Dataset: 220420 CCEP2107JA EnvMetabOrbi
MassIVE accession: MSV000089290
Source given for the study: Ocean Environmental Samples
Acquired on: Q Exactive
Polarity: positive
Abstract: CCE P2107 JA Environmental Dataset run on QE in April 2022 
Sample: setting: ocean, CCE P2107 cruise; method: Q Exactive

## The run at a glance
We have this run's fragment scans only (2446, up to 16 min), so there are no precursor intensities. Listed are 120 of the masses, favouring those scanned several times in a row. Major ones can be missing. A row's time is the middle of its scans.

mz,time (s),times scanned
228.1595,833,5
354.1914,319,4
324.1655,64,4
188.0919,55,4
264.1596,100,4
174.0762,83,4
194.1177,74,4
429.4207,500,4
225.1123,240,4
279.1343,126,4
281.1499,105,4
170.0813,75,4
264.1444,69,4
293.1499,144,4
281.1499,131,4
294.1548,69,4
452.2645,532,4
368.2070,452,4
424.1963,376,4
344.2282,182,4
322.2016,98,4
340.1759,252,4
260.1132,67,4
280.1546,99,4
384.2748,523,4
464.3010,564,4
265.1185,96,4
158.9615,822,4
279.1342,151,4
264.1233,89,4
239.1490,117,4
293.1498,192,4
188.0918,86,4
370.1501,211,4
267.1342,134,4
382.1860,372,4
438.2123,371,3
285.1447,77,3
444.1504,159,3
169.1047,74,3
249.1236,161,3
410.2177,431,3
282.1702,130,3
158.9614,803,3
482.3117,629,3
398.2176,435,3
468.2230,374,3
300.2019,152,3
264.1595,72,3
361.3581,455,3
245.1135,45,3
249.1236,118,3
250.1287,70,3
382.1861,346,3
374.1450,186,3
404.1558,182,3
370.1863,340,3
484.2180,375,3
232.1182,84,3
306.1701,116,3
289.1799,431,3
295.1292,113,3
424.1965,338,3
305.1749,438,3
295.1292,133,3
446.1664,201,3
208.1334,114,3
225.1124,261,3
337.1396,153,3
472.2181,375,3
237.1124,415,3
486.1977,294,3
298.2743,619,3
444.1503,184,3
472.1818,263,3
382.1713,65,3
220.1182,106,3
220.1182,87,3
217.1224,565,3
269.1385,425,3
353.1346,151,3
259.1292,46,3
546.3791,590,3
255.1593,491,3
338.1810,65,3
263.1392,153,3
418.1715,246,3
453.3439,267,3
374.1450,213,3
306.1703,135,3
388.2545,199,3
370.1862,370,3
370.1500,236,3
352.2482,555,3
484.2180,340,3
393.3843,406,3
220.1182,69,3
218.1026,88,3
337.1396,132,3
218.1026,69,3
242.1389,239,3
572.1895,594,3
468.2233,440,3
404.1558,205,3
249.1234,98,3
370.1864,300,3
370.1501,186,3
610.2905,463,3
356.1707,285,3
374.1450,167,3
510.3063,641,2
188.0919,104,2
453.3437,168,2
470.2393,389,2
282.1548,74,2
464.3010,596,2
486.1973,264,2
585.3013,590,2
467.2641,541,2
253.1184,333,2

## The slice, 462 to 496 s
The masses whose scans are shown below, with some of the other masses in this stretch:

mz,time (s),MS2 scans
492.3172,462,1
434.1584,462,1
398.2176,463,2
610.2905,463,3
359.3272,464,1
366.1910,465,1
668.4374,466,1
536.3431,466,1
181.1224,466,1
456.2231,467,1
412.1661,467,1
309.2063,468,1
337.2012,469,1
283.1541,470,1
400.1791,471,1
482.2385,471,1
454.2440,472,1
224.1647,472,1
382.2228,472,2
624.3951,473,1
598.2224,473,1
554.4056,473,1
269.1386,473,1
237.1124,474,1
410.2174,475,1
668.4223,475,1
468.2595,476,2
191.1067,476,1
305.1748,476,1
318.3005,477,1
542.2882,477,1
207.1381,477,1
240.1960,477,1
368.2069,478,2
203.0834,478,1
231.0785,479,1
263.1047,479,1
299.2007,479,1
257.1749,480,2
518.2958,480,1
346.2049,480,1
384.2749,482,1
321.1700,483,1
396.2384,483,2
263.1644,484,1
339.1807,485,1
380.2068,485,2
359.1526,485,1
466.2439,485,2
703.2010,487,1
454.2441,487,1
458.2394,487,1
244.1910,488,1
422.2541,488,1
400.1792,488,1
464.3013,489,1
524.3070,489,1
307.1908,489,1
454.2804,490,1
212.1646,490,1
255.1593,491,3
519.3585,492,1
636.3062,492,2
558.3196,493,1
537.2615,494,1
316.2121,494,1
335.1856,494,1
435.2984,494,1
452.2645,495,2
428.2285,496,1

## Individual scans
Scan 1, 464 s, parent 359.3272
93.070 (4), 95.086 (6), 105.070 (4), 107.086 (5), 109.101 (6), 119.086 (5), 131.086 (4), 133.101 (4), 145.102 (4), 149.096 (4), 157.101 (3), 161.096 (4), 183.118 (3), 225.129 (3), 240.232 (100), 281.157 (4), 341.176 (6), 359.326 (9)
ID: [M]+ of C20H43N2O3; a weak lead is CCCCCCCCCCCC(=O)NCCC[N+](C)(C)CC(O)CO or something close to it. Estimated probability 0.51.
Peak formulas, by exact mass: 93.070: C7H9+ | 95.086: C7H11+ | 105.070: C8H9+ | 107.086: C8H11+ | 109.101: C8H13+ | 119.086: C9H11+ | 149.096: C10H13O+ | 240.232: C15H30NO+ | 359.326: precursor

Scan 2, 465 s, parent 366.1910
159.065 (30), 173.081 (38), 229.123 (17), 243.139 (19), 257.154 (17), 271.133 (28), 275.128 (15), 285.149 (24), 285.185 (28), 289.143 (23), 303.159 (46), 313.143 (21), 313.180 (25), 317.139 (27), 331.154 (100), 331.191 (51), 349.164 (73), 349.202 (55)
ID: C19H28NO6+; most likely C19H24O6 as [M+NH4]+. No structure assigned. Estimated probability 1.00.
Peak formulas, by exact mass: 159.065: C7H11O4+ | 173.081: C8H13O4+ | 229.123: C15H17O2+ | 243.139: C16H19O2+ | 257.154: C17H21O2+ | 271.133: C17H19O3+ | 275.128: C16H19O4+ loss of C3H9NO2 | 285.149: C18H21O3+ | 289.143: C17H21O4+ loss of C2H7NO2 | 303.159: C18H23O4+ loss of CH5NO2 | 313.143: C19H21O4+ loss of 2 H2O + NH3 | 317.139: C18H21O5+ | 331.154: C19H23O5+ loss of H2O + NH3 | 349.164: C19H25O6+ loss of NH3

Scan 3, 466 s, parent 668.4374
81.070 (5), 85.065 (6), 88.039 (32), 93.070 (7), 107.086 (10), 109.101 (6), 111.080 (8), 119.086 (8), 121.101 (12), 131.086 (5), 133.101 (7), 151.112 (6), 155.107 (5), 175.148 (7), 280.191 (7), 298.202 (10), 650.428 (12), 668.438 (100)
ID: The ion is C36H62NO10+. Estimated probability 0.99.
Peak formulas, by exact mass: 81.070: C6H9+ | 85.065: C5H9O+ | 88.039: C3H6NO2+ | 93.070: C7H9+ | 107.086: C8H11+ | 109.101: C8H13+ | 111.080: C7H11O+ | 119.086: C9H11+ | 121.101: C9H13+ | 131.086: C10H11+ | 151.112: C10H15O+ | 155.107: C9H15O2+ | 175.148: C13H19+ | 280.191: C16H26NO3+ | 298.202: C16H28NO4+ | 650.428: C36H60NO9+ loss of H2O | 668.438: precursor

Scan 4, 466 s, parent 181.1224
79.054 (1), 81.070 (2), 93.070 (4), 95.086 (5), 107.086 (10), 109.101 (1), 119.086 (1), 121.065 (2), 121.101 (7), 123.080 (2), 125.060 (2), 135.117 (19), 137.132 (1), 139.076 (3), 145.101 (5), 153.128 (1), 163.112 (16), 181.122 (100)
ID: Putatively Dihydroactinidiolide (C11H16O2, [M+H]+): C1(C)(C)CCCC2(C)OC(=O)C=C12.
Peak formulas, by exact mass: 79.054: C6H7+ | 81.070: C6H9+ | 93.070: C7H9+ loss of C4H8O2 | 95.086: C7H11+ loss of C4H6O2 | 107.086: C8H11+ loss of C3H6O2 | 109.101: C8H13+ loss of C3H4O2 | 119.086: C9H11+ loss of C2H6O2 | 121.065: C8H9O+ loss of C3H8O | 121.101: C9H13+ loss of C2H4O2 | 123.080: C8H11O+ loss of C3H6O | 125.060: C7H9O2+ loss of C4H8 | 135.117: C10H15+ loss of CH2O2 | 137.132: C10H17+ loss of CO2 | 139.076: C8H11O2+ loss of C3H6 | 145.101: C11H13+ loss of 2 H2O | 153.128: C10H17O+ loss of CO | 163.112: C11H15O+ loss of H2O | 181.122: precursor

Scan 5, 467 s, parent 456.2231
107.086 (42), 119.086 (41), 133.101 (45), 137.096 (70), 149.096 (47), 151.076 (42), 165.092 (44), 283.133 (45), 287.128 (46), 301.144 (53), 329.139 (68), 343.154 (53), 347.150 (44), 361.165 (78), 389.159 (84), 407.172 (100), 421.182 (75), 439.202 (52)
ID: The ion is C22H34NO9+. Estimated probability 1.00.
Peak formulas, by exact mass: 107.086: C8H11+ | 119.086: C9H11+ | 137.096: C9H13O+ | 149.096: C10H13O+ | 151.076: C9H11O2+ | 165.092: C10H13O2+ | 329.139: C19H21O5+ | 343.154: C20H23O5+ | 347.150: C19H23O6+ | 361.165: C20H25O6+ | 389.159: C21H25O7+ | 407.172: C21H27O8+

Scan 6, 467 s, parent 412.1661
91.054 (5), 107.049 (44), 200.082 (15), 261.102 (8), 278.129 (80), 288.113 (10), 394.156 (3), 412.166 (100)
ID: [M+H]+, C25H21N3O3, OC(Cc1ccc(O)cc1)=Nc1ncc(-c2ccc(O)cc2)nc1Cc1ccccc1, Coelenteramide [level 2].
Peak formulas, by exact mass: 91.054: C7H7+ benzyl/tropylium | 107.049: C7H7O+ hydroxybenzyl | 200.082: C11H10N3O+ | 261.102: C17H13N2O+ from *c1ncc(-c2ccc(O)cc2)nc1Cc1ccccc1 | 278.129: C17H16N3O+ | 288.113: C18H14N3O+ | 394.156: C25H20N3O2+ loss of H2O | 412.166: precursor

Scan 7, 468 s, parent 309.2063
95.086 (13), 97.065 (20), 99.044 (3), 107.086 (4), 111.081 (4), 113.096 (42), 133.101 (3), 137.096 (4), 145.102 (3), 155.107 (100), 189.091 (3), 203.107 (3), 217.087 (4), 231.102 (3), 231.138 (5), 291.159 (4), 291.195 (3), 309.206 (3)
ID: The ion is C18H29O4+. Estimated probability 1.00.
Peak formulas, by exact mass: 95.086: C7H11+ | 97.065: C6H9O+ | 111.081: C7H11O+ | 113.096: C7H13O+ | 137.096: C9H13O+ | 155.107: C9H15O2+ | 231.138: C15H19O2+ | 309.206: precursor

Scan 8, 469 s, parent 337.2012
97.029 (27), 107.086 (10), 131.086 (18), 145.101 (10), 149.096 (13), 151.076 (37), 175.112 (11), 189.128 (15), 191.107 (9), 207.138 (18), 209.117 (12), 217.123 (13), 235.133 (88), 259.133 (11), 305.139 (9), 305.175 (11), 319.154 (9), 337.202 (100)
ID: The ion is C19H29O5+. Estimated probability 1.00.
Peak formulas, by exact mass: 97.029: C5H5O2+ | 107.086: C8H11+ | 131.086: C10H11+ | 145.101: C11H13+ | 149.096: C10H13O+ | 151.076: C9H11O2+ | 175.112: C12H15O+ | 189.128: C13H17O+ | 191.107: C12H15O2+ | 207.138: C13H19O2+ | 209.117: C12H17O3+ | 217.123: C14H17O2+ | 235.133: C14H19O3+ | 259.133: C16H19O3+ | 305.175: C18H25O4+ loss of CH4O | 337.202: precursor

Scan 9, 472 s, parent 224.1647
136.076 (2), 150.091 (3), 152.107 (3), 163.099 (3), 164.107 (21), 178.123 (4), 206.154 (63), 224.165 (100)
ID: C13H22NO2+; most likely C13H21NO2 as [M+H]+. No structure assigned. Estimated probability 0.86.
Peak formulas, by exact mass: 150.091: C9H12NO+ loss of C4H10O | 152.107: C9H14NO+ loss of C4H8O | 164.107: C10H14NO+ loss of C3H8O | 178.123: C11H16NO+ loss of C2H6O | 206.154: C13H20NO+ loss of H2O | 224.165: precursor

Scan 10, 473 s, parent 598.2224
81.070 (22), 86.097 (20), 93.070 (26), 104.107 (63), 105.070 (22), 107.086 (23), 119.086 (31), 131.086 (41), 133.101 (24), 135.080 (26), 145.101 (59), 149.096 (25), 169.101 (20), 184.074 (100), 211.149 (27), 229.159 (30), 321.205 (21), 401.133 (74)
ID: Candidate ion formulas, none certain: C38H32NO6+ 0.57; C30H36N3O8S+ 0.10. Under C38H32NO6+: assigned ions: 401.133 C32H17+, 229.159 C16H21O+, 211.149 C16H19+, 169.101 C13H13+, 149.096 C10H13O+, 145.101 C11H13+, 135.080 C9H11O+, 131.086 C10H11+, 119.086 C9H11+, 107.086 C8H11+, 105.070 C8H9+, 104.107 C5H14NO+, 93.070 C7H9+, 86.097 C5H12N+, 81.070 C6H9+. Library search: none.

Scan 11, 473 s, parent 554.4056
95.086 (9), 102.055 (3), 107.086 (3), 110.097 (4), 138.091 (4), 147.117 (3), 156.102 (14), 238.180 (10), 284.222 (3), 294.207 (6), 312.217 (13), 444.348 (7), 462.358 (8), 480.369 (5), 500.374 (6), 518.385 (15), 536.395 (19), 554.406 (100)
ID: C31H56NO7+; most likely C31H55NO7 as [M+H]+. No structure assigned. Estimated probability 0.89.
Peak formulas, by exact mass: 95.086: C7H11+ | 102.055: C4H8NO2+ | 107.086: C8H11+ | 110.097: C7H12N+ | 138.091: C8H12NO+ | 147.117: C11H15+ | 156.102: C8H14NO2+ | 238.180: C14H24NO2+ | 284.222: C16H30NO3+ | 294.207: C17H28NO3+ | 312.217: C17H30NO4+ | 444.348: C28H46NO3+ | 462.358: C28H48NO4+ loss of C3H8O3 | 480.369: C28H50NO5+ loss of C3H6O2 | 500.374: C31H50NO4+ loss of 3 H2O | 518.385: C31H52NO5+ loss of 2 H2O | 536.395: C31H54NO6+ loss of H2O | 554.406: precursor

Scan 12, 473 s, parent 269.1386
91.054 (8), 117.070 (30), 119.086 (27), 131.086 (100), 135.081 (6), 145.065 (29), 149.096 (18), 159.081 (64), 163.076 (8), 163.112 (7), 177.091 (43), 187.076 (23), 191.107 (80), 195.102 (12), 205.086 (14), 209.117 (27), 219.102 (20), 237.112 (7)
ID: The ion is C14H21O5+. Estimated probability 1.00.
Peak formulas, by exact mass: 91.054: C7H7+ | 117.070: C9H9+ | 119.086: C9H11+ | 131.086: C10H11+ | 135.081: C9H11O+ | 145.065: C10H9O+ | 149.096: C10H13O+ | 159.081: C11H11O+ | 163.076: C10H11O2+ | 163.112: C11H15O+ | 177.091: C11H13O2+ loss of C3H8O3 | 187.076: C12H11O2+ | 191.107: C12H15O2+ loss of C2H6O3 | 195.102: C11H15O3+ loss of C3H6O2 | 205.086: C12H13O3+ | 209.117: C12H17O3+ loss of C2H4O2 | 219.102: C13H15O3+ | 237.112: C13H17O4+ loss of CH4O

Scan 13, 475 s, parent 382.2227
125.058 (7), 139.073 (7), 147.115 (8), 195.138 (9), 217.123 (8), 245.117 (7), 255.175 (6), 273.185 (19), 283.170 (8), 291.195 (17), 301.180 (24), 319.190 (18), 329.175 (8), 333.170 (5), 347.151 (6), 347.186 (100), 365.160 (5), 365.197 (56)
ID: C20H32NO6+; most likely C20H28O6 as [M+NH4]+. No structure assigned. Estimated probability 1.00.
Peak formulas, by exact mass: 195.138: C12H19O2+ | 217.123: C14H17O2+ | 255.175: C18H23O+ | 273.185: C18H25O2+ | 283.170: C19H23O2+ | 291.195: C18H27O3+ loss of C2H5NO3 | 301.180: C19H25O3+ | 319.190: C19H27O4+ loss of CH5NO2 | 329.175: C20H25O4+ loss of 2 H2O + NH3 | 333.170: C19H25O5+ | 347.186: C20H27O5+ loss of H2O + NH3 | 365.197: C20H29O6+ loss of NH3

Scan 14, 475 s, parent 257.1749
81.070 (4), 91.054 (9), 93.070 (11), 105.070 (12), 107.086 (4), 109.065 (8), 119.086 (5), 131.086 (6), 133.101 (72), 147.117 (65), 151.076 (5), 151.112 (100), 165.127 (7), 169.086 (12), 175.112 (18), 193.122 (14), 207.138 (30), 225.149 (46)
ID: C14H25O4+; most likely C14H24O4 as [M+H]+. No structure assigned. Estimated probability 1.00.
Peak formulas, by exact mass: 81.070: C6H9+ | 91.054: C7H7+ | 93.070: C7H9+ | 105.070: C8H9+ | 109.065: C7H9O+ | 119.086: C9H11+ | 131.086: C10H11+ | 147.117: C11H15+ | 151.112: C10H15O+ | 165.127: C11H17O+ loss of C3H8O3 | 169.086: C9H13O3+ loss of C5H12O | 175.112: C12H15O+ | 193.122: C12H17O2+ | 207.138: C13H19O2+ | 225.149: C13H21O3+ loss of CH4O

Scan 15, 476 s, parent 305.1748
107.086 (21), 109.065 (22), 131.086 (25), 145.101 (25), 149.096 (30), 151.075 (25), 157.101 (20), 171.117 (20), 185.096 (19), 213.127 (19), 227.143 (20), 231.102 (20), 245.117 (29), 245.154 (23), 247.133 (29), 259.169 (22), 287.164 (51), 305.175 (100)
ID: The ion is C18H25O4+. Estimated probability 0.99.
Peak formulas, by exact mass: 107.086: C8H11+ | 109.065: C7H9O+ | 131.086: C10H11+ | 145.101: C11H13+ | 149.096: C10H13O+ | 151.075: C9H11O2+ | 157.101: C12H13+ | 171.117: C13H15+ | 185.096: C13H13O+ | 213.127: C15H17O+ loss of C3H8O3 | 227.143: C16H19O+ loss of C2H6O3 | 231.102: C14H15O3+ loss of C4H10O | 245.117: C15H17O3+ loss of C3H8O | 245.154: C16H21O2+ loss of C2H4O2 | 247.133: C15H19O3+ loss of C3H6O | 259.169: C17H23O2+ loss of CH2O2 | 287.164: C18H23O3+ loss of H2O | 305.175: precursor

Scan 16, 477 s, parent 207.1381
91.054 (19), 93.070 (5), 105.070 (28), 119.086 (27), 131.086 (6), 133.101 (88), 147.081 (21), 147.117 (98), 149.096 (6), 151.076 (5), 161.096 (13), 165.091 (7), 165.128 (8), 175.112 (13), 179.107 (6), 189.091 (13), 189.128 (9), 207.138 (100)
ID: The ion is C13H19O2+. Estimated probability 1.00.
Peak formulas, by exact mass: 91.054: C7H7+ | 93.070: C7H9+ | 105.070: C8H9+ | 119.086: C9H11+ loss of C4H8O2 | 131.086: C10H11+ loss of C3H8O2 | 147.081: C10H11O+ loss of C3H8O | 147.117: C11H15+ loss of C2H4O2 | 149.096: C10H13O+ loss of C3H6O | 151.076: C9H11O2+ loss of C4H8 | 161.096: C11H13O+ loss of C2H6O | 165.091: C10H13O2+ loss of C3H6 | 165.128: C11H17O+ loss of C2H2O | 175.112: C12H15O+ loss of CH4O | 179.107: C11H15O2+ loss of C2H4 | 189.128: C13H17O+ loss of H2O | 207.138: precursor

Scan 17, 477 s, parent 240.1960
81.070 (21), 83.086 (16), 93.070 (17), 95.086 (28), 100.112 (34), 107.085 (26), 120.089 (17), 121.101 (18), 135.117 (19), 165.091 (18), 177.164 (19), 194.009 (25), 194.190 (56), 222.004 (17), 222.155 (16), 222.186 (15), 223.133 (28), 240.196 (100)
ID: The ion is C14H26NO2+. Estimated probability 0.98.
Peak formulas, by exact mass: 81.070: C6H9+ | 83.086: C6H11+ | 93.070: C7H9+ | 95.086: C7H11+ | 100.112: C6H14N+ | 107.085: C8H11+ | 121.101: C9H13+ | 135.117: C10H15+ | 177.164: C13H21+ loss of CH5NO2 | 194.190: C13H24N+ loss of CH2O2 | 222.186: C14H24NO+ loss of H2O | 240.196: precursor

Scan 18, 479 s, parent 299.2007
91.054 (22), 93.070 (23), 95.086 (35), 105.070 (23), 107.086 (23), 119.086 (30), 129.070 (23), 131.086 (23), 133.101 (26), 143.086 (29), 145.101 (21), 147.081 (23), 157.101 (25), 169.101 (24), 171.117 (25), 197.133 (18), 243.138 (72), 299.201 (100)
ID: The ion is C20H27O2+. Estimated probability 1.00.
Peak formulas, by exact mass: 91.054: C7H7+ | 93.070: C7H9+ | 95.086: C7H11+ | 105.070: C8H9+ | 107.086: C8H11+ | 119.086: C9H11+ | 129.070: C10H9+ | 131.086: C10H11+ | 143.086: C11H11+ | 145.101: C11H13+ | 147.081: C10H11O+ | 157.101: C12H13+ | 169.101: C13H13+ | 171.117: C13H15+ | 197.133: C15H17+ | 243.138: C16H19O2+ loss of C4H8 | 299.201: precursor

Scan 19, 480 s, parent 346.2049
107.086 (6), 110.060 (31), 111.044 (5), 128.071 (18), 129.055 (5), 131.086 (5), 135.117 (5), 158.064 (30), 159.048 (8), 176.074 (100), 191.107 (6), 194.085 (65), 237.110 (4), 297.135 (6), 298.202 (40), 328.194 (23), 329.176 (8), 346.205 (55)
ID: Tentative composition C17H32NO4S+. Estimated probability 0.87.
Peak formulas, by exact mass: 107.086: C8H11+ | 110.060: C6H8NO+ | 111.044: C6H7O2+ | 128.071: C6H10NO2+ | 129.055: C6H9O3+ | 131.086: C10H11+ | 135.117: C10H15+ | 158.064: C7H12NOS+ | 159.048: C7H11O2S+ | 176.074: C7H14NO2S+ | 194.085: C7H16NO3S+ | 298.202: C16H28NO4+ loss of CH4S | 328.194: C17H30NO3S+ loss of H2O | 346.205: precursor

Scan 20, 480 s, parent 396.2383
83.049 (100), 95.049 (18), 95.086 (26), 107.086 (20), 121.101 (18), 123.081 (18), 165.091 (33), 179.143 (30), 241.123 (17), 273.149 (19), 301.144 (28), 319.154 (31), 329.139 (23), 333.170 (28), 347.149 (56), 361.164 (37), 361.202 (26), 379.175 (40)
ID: C21H34NO6+; most likely C21H30O6 as [M+NH4]+. No structure assigned. Estimated probability 0.92.
Peak formulas, by exact mass: 83.049: C5H7O+ | 95.049: C6H7O+ | 95.086: C7H11+ | 107.086: C8H11+ | 121.101: C9H13+ | 123.081: C8H11O+ | 165.091: C10H13O2+ | 179.143: C12H19O+ | 301.144: C18H21O4+ | 319.154: C18H23O5+ | 333.170: C19H25O5+ | 361.202: C21H29O5+ loss of H2O + NH3

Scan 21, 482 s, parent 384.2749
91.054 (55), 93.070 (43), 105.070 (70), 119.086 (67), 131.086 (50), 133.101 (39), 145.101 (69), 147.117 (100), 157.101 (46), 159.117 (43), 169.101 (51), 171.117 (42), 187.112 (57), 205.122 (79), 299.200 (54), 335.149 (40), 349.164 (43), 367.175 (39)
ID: C21H38NO5+; most likely C21H34O5 as [M+NH4]+. No structure assigned. Estimated probability 0.98.
Peak formulas, by exact mass: 91.054: C7H7+ | 93.070: C7H9+ | 105.070: C8H9+ | 119.086: C9H11+ | 131.086: C10H11+ | 145.101: C11H13+ | 147.117: C11H15+ | 157.101: C12H13+ | 159.117: C12H15+ | 169.101: C13H13+ | 171.117: C13H15+ | 187.112: C13H15O+ | 205.122: C13H17O2+ | 299.200: C20H27O2+

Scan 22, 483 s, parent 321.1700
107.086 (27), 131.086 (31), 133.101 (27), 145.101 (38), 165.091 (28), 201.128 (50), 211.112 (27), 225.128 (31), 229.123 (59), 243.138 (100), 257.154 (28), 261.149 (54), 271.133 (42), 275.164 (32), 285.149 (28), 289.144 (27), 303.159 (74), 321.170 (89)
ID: The ion is C18H25O5+. Estimated probability 1.00.
Peak formulas, by exact mass: 107.086: C8H11+ | 131.086: C10H11+ | 145.101: C11H13+ | 165.091: C10H13O2+ | 201.128: C14H17O+ | 211.112: C15H15O+ | 225.128: C16H17O+ | 229.123: C15H17O2+ loss of C3H8O3 | 243.138: C16H19O2+ loss of C2H6O3 | 257.154: C17H21O2+ loss of CH2O2 + H2O | 261.149: C16H21O3+ loss of C2H4O2 | 271.133: C17H19O3+ | 275.164: C17H23O3+ loss of CH2O2 | 285.149: C18H21O3+ loss of 2 H2O | 289.144: C17H21O4+ loss of CH4O | 303.159: C18H23O4+ loss of H2O | 321.170: precursor

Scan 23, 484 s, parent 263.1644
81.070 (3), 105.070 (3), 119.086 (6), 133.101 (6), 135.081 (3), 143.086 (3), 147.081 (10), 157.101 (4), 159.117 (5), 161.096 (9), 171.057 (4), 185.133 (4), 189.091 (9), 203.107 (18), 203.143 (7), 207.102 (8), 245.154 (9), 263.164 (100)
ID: The ion is C16H23O3+. Estimated probability 1.00.
Peak formulas, by exact mass: 81.070: C6H9+ | 105.070: C8H9+ | 119.086: C9H11+ | 135.081: C9H11O+ | 143.086: C11H11+ | 147.081: C10H11O+ | 157.101: C12H13+ | 159.117: C12H15+ | 161.096: C11H13O+ | 185.133: C14H17+ loss of C2H6O3 | 189.091: C12H13O2+ loss of C4H10O | 203.107: C13H15O2+ loss of C3H8O | 203.143: C14H19O+ loss of C2H4O2 | 207.102: C12H15O3+ loss of C4H8 | 245.154: C16H21O2+ loss of H2O | 263.164: precursor

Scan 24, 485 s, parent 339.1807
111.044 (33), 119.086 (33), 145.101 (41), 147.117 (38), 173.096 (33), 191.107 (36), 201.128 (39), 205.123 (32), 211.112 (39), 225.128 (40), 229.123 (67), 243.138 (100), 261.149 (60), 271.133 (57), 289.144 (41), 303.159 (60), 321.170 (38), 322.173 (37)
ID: C18H27O6+; most likely C18H26O6 as [M+H]+. No structure assigned. Estimated probability 0.96.
Peak formulas, by exact mass: 111.044: C6H7O2+ | 119.086: C9H11+ | 145.101: C11H13+ | 147.117: C11H15+ | 173.096: C12H13O+ | 191.107: C12H15O2+ | 201.128: C14H17O+ | 205.123: C13H17O2+ | 211.112: C15H15O+ | 225.128: C16H17O+ | 229.123: C15H17O2+ | 243.138: C16H19O2+ | 261.149: C16H21O3+ loss of C2H6O3 | 271.133: C17H19O3+ | 289.144: C17H21O4+ | 303.159: C18H23O4+ loss of 2 H2O | 321.170: C18H25O5+ loss of H2O

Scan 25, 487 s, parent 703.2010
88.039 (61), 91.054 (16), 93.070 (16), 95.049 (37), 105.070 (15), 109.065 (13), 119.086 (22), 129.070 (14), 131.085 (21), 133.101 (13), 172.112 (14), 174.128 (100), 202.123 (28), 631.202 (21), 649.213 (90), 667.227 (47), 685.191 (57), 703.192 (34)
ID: Neutral losses: H2O to 685.191. Fragments with one fitting formula: 174.128 C12H16N+, 172.112 C12H14N+, 131.085 C10H11+, 129.070 C10H9+, 119.086 C9H11+, 109.065 C7H9O+, 105.070 C8H9+, 95.049 C6H7O+, 93.070 C7H9+, 91.054 C7H7+, 88.039 C3H6NO2+. Possible markers: 91.054 (benzyl or tropylium). Formula: undetermined. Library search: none.

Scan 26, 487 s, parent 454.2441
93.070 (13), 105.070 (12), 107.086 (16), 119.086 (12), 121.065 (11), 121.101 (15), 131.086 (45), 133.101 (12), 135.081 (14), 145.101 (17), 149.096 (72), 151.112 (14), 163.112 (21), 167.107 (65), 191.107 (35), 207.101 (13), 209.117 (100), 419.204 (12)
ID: C23H36NO8+; most likely C23H32O8 as [M+NH4]+. No structure assigned. Estimated probability 0.98.
Peak formulas, by exact mass: 93.070: C7H9+ | 105.070: C8H9+ | 107.086: C8H11+ | 119.086: C9H11+ | 121.065: C8H9O+ | 121.101: C9H13+ | 131.086: C10H11+ | 135.081: C9H11O+ | 145.101: C11H13+ | 149.096: C10H13O+ | 151.112: C10H15O+ | 163.112: C11H15O+ | 167.107: C10H15O2+ | 191.107: C12H15O2+ | 207.101: C12H15O3+ | 209.117: C12H17O3+

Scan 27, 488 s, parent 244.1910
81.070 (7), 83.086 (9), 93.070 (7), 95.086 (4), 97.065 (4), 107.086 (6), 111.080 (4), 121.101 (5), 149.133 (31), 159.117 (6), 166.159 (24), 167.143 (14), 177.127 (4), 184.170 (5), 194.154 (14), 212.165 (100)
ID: C13H26NO3+; most likely C13H25NO3 as [M+H]+. No structure assigned. Estimated probability 1.00.
Peak formulas, by exact mass: 81.070: C6H9+ | 83.086: C6H11+ | 93.070: C7H9+ | 97.065: C6H9O+ | 107.086: C8H11+ | 121.101: C9H13+ | 149.133: C11H17+ | 159.117: C12H15+ | 166.159: C11H20N+ loss of C2H6O3 | 167.143: C11H19O+ loss of C2H7NO2 | 177.127: C12H17O+ | 184.170: C11H22NO+ loss of C2H4O2 | 194.154: C12H20NO+ | 212.165: C12H22NO2+ loss of CH4O

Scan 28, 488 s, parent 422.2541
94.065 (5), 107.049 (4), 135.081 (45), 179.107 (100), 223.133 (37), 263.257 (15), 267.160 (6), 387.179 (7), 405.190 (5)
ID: C23H36NO6+; most likely C23H32O6 as [M+NH4]+. No structure assigned. Estimated probability 0.96.
Possible structures for C23H32O6 [M+NH4]+ (probability): CC(C)(c1ccc(OCCOCCO)cc1)c1ccc(OCCOCCO)cc1 0.18 | CC(C)(c1ccc(OCCO)cc1)c1ccc(OCCOCCOCCO)cc1 (in silico) 0.18 | other 0.64
Peak formulas, by exact mass: 135.081: C9H11O+ | 179.107: C11H15O2+ | 223.133: C13H19O3+ | 267.160: C15H23O4+

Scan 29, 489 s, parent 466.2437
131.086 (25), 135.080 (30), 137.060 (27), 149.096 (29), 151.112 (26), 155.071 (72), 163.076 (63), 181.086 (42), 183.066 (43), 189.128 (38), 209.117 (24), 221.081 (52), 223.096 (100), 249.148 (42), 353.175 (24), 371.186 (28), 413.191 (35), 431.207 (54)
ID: C24H36NO8+; most likely C24H32O8 as [M+NH4]+. No structure assigned. Estimated probability 0.98.
Peak formulas, by exact mass: 131.086: C10H11+ | 135.080: C9H11O+ | 137.060: C8H9O2+ | 149.096: C10H13O+ | 151.112: C10H15O+ | 155.071: C8H11O3+ | 163.076: C10H11O2+ | 181.086: C10H13O3+ | 183.066: C9H11O4+ | 189.128: C13H17O+ | 209.117: C12H17O3+ | 221.081: C12H13O4+ | 223.096: C12H15O4+ | 249.148: C15H21O3+ | 353.175: C22H25O4+ | 371.186: C22H27O5+ | 431.207: C24H31O7+ loss of H2O + NH3

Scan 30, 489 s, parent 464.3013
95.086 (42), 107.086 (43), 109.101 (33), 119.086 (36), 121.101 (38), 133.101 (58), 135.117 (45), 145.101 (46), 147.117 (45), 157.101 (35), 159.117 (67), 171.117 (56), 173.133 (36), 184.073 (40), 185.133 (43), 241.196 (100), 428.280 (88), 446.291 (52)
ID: Level 4: C26H42NO6+.
Peak formulas, by exact mass: 95.086: C7H11+ | 107.086: C8H11+ | 109.101: C8H13+ | 119.086: C9H11+ | 121.101: C9H13+ | 135.117: C10H15+ | 145.101: C11H13+ | 147.117: C11H15+ | 157.101: C12H13+ | 159.117: C12H15+ | 171.117: C13H15+ | 173.133: C13H17+ | 185.133: C14H17+ | 241.196: C18H25+ | 428.280: C26H38NO4+ loss of 2 H2O | 446.291: C26H40NO5+ loss of H2O

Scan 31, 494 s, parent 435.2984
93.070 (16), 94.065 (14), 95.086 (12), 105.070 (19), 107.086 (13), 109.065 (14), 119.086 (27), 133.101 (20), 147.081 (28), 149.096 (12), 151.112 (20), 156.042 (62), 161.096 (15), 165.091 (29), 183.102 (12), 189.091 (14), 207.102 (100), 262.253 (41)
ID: Fragments with one fitting formula: 165.091 C10H13O2+, 151.112 C10H15O+, 149.096 C10H13O+, 119.086 C9H11+, 109.065 C7H9O+, 107.086 C8H11+, 105.070 C8H9+, 95.086 C7H11+, 94.065 C6H8N+, 93.070 C7H9+. Formula: undetermined. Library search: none.

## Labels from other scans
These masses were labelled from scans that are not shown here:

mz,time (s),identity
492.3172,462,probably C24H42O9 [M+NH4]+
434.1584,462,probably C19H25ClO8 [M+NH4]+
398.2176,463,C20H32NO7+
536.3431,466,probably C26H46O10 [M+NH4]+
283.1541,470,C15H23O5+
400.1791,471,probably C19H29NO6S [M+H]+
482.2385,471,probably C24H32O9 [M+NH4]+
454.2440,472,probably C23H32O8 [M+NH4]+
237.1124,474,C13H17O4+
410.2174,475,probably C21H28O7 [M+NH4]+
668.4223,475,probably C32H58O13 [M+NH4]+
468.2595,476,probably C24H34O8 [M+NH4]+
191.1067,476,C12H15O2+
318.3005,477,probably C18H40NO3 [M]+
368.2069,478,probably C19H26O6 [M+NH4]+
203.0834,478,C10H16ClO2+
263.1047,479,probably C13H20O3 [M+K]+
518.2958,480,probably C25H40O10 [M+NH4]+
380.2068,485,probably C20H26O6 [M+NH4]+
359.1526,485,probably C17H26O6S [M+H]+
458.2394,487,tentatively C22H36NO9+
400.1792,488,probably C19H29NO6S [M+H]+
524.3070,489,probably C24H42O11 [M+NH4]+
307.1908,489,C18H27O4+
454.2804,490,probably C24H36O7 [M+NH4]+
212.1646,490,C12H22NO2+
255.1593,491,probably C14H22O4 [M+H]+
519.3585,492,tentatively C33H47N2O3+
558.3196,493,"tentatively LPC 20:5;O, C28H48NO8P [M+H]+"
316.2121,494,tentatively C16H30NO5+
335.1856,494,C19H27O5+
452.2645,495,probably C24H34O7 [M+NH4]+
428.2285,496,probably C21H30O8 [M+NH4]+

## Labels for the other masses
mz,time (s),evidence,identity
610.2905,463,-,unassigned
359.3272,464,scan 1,"tentatively CCCCCCCCCCCC(=O)NCCC[N+](C)(C)CC(O)CO or an isomer, C20H43N2O3 [M]+, usually a lab contaminant"
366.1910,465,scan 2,probably C19H24O6 [M+NH4]+
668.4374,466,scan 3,C36H62NO10+
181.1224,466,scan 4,"putatively Dihydroactinidiolide, C11H16O2 [M+H]+"
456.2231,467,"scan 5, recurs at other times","C22H34NO9+ (perhaps background, or a peak's tail)"
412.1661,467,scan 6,"putatively Coelenteramide, C25H21N3O3 [M+H]+"
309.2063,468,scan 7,C18H29O4+
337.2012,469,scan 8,C19H29O5+
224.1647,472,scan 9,probably C13H21NO2 [M+H]+
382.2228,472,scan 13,probably C20H28O6 [M+NH4]+
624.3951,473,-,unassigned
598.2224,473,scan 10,unassigned
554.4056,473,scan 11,probably C31H55NO7 [M+H]+
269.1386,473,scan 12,C14H21O5+
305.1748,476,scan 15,C18H25O4+
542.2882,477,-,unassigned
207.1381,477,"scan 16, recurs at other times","C13H19O2+ (perhaps background, or a peak's tail)"
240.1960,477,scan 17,C14H26NO2+
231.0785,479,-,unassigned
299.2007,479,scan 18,C20H27O2+
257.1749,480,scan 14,probably C14H24O4 [M+H]+
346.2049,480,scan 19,tentatively C17H32NO4S+
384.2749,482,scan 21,probably C21H34O5 [M+NH4]+
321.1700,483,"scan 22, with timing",probably [M+H-H2O]+ of the molecule that gives 339.1807 (C18H26O6)
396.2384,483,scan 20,probably C21H30O6 [M+NH4]+
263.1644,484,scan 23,C16H23O3+
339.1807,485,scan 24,probably C18H26O6 [M+H]+
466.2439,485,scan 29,probably C24H32O8 [M+NH4]+
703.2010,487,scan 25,unassigned
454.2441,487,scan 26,probably C23H32O8 [M+NH4]+
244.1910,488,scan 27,probably C13H25NO3 [M+H]+
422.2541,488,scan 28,probably C23H32O6 [M+NH4]+
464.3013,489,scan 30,C26H42NO6+
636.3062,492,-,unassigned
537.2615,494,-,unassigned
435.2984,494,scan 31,unassigned

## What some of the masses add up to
- At 485 s, 2 masses probably come from one molecule, C18H26O6: 339.1807 [M+H]+ and 321.1700 [M+H-H2O]+.